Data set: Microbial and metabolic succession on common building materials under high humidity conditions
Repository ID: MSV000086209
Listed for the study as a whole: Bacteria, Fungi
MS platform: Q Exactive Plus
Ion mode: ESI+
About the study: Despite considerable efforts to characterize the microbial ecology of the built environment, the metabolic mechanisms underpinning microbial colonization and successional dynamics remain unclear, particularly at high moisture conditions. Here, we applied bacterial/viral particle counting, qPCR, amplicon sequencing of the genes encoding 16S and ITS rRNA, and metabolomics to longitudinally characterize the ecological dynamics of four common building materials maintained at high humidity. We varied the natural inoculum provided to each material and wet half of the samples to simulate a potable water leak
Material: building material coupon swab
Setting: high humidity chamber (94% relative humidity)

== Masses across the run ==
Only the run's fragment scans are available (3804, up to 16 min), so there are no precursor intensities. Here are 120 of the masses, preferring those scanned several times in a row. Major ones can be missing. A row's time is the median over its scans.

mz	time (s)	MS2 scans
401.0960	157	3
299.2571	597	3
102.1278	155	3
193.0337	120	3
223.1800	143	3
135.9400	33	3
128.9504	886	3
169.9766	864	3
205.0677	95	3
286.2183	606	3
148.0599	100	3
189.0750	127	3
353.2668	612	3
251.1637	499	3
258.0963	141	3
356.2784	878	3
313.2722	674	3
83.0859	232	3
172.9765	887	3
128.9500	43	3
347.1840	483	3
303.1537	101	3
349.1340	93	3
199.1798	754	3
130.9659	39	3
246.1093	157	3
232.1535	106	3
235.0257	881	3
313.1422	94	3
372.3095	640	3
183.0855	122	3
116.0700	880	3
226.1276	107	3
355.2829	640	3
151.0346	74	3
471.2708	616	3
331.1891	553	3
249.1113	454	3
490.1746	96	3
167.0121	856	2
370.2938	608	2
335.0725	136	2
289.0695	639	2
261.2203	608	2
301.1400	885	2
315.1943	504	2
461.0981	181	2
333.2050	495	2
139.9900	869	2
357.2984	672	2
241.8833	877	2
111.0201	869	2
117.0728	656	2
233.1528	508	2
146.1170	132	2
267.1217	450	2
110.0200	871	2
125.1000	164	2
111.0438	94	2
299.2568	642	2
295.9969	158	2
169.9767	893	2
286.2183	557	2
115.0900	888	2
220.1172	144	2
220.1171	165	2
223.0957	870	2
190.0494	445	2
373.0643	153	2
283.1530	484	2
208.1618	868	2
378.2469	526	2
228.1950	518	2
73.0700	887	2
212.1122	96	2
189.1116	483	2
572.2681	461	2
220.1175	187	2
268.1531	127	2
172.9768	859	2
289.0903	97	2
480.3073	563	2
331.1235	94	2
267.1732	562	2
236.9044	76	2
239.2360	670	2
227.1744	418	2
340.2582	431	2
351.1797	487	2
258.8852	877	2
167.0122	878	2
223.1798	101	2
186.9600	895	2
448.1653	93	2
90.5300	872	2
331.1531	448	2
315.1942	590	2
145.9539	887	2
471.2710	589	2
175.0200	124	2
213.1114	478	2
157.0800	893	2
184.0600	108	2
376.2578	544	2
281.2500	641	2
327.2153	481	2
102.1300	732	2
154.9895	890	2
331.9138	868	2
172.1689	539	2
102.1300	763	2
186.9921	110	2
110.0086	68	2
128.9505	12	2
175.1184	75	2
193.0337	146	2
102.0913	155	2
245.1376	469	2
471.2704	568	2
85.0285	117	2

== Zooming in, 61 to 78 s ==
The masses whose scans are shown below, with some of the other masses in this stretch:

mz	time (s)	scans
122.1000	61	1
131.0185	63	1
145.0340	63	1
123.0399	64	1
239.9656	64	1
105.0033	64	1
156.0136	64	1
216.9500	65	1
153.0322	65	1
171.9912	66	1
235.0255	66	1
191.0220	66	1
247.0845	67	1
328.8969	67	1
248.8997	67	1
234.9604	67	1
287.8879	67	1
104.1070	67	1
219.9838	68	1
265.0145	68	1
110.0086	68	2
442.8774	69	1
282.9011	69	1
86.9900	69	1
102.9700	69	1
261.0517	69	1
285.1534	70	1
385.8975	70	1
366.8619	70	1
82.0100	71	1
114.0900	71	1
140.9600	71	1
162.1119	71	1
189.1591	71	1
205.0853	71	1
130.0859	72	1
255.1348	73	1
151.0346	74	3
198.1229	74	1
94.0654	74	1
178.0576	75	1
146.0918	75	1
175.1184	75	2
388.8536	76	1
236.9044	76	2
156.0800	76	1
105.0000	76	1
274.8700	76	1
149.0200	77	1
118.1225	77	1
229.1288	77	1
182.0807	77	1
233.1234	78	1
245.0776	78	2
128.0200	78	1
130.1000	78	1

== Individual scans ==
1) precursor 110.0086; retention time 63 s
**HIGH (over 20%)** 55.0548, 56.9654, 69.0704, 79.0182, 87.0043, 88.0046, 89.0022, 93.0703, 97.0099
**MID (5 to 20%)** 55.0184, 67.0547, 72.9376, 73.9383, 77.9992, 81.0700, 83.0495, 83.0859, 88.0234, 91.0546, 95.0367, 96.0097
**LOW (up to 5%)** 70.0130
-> No confident match or formula.

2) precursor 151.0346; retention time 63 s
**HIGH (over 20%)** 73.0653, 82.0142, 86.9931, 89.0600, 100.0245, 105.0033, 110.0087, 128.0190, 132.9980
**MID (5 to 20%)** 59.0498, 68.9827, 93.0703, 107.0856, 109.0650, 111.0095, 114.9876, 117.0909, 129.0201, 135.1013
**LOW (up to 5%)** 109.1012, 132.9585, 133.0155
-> Probably not a sample metabolite as such: magnesium adduct ion, MgC5H7N2O2+.

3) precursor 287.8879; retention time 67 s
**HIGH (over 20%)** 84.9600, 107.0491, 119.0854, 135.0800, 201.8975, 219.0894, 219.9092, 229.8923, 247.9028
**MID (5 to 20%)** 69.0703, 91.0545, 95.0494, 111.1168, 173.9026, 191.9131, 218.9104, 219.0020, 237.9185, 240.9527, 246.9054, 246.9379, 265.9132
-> By mass alone: 69.0703 C5H9+.

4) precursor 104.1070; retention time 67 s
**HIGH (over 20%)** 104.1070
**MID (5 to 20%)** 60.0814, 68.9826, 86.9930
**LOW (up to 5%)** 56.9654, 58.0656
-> Composition C5H14NO+; not identified further.

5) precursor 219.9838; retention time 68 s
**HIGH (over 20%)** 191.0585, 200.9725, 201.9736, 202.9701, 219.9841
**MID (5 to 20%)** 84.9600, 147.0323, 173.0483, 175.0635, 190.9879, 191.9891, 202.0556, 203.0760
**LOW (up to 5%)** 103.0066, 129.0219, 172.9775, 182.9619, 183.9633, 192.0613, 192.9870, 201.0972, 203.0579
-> Probably not a sample metabolite as such: iron adduct ion, FeC6H12O3S+.

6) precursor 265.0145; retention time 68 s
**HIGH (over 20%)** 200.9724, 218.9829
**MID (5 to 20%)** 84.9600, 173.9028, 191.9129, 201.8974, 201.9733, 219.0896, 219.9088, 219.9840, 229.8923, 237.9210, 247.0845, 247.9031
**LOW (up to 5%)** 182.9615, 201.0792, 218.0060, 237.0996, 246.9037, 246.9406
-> Reads as inorganic or metal-containing ion.

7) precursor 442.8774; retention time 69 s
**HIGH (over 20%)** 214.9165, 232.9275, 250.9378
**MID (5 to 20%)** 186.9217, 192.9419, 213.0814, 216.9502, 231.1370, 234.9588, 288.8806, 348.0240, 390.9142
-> Reads as inorganic or metal-containing ion.

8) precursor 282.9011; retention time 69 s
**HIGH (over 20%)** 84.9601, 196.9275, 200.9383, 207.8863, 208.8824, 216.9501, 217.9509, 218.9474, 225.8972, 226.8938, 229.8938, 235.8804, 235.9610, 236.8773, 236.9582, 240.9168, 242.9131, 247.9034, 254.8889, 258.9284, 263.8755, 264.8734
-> Reads as inorganic or metal-containing ion.

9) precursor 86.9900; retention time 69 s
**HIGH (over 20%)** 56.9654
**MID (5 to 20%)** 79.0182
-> Reads as inorganic or metal-containing ion.

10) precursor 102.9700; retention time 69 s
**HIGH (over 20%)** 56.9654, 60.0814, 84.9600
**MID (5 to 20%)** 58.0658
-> Precursor loses H2O to 84.9600, CH2O2 to 56.9654.

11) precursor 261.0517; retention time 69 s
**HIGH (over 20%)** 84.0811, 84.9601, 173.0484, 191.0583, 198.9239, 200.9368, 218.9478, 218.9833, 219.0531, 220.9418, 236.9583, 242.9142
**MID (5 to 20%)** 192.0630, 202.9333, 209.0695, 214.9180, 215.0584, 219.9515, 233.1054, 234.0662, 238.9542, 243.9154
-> Probably not a sample metabolite as such: iron adduct ion, FeC8H17N2O4+.

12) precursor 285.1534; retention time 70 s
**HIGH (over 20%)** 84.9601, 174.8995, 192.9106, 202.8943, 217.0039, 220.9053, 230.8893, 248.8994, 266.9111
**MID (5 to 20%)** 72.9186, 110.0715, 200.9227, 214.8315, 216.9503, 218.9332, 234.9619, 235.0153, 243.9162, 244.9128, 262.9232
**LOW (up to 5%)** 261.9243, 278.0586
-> Reads as inorganic or metal-containing ion.

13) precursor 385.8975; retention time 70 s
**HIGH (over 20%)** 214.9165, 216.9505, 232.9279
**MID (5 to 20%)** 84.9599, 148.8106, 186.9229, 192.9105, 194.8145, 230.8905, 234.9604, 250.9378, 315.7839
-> Reads as inorganic or metal-containing ion.

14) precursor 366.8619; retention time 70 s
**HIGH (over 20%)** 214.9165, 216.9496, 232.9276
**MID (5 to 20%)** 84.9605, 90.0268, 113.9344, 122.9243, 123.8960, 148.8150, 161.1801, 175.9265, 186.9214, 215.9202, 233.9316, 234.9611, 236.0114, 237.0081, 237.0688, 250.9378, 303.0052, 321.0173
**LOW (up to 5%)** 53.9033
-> Reads as inorganic or metal-containing ion.

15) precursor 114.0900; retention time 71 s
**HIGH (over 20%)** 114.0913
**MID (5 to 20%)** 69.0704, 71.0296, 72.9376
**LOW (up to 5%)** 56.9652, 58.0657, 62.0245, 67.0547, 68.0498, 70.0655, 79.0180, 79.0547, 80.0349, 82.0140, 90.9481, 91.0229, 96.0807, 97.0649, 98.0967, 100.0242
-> C6H12NO+; most likely C6H11NO as [M+H]+. No structure assigned.

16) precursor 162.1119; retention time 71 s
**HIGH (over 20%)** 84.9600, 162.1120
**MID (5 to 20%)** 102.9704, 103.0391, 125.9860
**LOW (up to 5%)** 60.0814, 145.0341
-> Composition C7H16NO3+; not identified further. Some main peaks are unassigned, so the spectrum may be mixed.

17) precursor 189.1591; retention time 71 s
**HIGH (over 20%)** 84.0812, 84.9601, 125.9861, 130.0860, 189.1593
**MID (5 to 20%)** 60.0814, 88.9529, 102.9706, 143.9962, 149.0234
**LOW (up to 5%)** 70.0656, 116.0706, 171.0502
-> Composition C9H21N2O2+; not identified further.

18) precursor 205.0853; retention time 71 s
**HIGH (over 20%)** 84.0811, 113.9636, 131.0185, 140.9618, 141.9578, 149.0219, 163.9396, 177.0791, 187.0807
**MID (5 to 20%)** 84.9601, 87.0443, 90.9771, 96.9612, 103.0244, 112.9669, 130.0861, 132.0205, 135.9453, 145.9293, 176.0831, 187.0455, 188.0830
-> By mass alone: 130.0861 C6H12NO2+, 87.0443 C4H7O2+, 84.0811 C5H10N+.

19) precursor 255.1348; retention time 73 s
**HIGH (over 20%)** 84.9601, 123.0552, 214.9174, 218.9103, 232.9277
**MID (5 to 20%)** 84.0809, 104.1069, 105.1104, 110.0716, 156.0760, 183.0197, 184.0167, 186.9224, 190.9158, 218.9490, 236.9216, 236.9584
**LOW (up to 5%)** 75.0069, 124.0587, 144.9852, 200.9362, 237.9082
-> By mass alone: 123.0552 C6H7N2O+, 104.1069 C5H14NO+, 84.0809 C5H10N+.

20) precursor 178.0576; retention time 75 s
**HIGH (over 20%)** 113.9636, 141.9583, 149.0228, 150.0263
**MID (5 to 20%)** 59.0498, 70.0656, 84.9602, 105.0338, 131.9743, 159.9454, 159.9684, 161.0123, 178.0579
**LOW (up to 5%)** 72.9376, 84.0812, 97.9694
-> Ion formula probably C10H9O3+. What was isolated is the M+1 isotope of that ion.

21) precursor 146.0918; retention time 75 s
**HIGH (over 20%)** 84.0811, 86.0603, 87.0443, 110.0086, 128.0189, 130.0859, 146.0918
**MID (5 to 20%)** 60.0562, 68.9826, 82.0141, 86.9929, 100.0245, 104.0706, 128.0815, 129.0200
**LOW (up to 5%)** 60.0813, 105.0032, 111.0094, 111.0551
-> C5H12N3O2+; most likely C5H11N3O2 as [M+H]+. No structure assigned.

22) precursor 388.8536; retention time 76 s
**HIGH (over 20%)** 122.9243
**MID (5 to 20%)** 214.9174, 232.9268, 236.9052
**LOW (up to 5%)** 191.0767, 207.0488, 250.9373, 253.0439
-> Reads as inorganic or metal-containing ion.

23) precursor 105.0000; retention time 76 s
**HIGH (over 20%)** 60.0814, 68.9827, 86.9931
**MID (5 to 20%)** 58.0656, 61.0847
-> Unknown.

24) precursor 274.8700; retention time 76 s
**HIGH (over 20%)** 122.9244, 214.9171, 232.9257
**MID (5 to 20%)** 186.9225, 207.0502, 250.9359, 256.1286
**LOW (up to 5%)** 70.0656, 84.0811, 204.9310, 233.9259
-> Reads as inorganic or metal-containing ion.

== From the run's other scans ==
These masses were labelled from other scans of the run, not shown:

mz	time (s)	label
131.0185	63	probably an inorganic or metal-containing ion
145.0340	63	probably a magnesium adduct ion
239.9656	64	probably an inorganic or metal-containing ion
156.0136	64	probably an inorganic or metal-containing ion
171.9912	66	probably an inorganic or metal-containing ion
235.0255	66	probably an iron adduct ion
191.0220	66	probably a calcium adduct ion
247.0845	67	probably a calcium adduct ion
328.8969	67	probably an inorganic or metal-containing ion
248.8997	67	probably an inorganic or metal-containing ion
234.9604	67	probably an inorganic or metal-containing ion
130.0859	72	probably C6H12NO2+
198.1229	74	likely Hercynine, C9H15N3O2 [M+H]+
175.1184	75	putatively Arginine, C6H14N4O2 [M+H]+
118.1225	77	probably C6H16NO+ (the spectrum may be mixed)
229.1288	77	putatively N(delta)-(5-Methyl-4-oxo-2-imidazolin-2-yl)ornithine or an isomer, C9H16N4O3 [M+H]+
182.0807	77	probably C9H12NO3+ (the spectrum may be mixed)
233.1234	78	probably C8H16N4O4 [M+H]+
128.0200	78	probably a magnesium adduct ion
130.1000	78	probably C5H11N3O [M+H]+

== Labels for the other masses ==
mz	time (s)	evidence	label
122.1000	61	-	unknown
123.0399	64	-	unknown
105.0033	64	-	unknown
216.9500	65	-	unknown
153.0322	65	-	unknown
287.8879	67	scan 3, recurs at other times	unknown (perhaps background, or a peak's tail)
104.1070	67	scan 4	probably C5H14NO+
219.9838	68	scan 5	probably an iron adduct ion
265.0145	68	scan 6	probably an inorganic or metal-containing ion
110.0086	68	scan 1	unknown
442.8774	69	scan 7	probably an inorganic or metal-containing ion
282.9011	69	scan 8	probably an inorganic or metal-containing ion
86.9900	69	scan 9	probably an inorganic or metal-containing ion
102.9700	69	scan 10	unknown
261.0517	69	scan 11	probably an iron adduct ion
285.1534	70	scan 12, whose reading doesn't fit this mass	unknown
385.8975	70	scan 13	probably an inorganic or metal-containing ion
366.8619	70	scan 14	probably an inorganic or metal-containing ion
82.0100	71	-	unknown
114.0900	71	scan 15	probably C6H11NO [M+H]+
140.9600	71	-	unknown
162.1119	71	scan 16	probably C7H16NO3+ (the spectrum may be mixed)
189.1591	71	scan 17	probably C9H21N2O2+
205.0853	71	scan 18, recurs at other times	unknown (perhaps background, or a peak's tail)
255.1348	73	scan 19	unknown
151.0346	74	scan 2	probably a magnesium adduct ion
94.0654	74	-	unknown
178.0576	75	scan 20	perhaps an isotope peak of C10H9O3+
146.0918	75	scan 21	probably C5H11N3O2 [M+H]+
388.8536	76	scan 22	probably an inorganic or metal-containing ion
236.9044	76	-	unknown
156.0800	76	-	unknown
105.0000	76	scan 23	unknown
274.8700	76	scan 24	probably an inorganic or metal-containing ion
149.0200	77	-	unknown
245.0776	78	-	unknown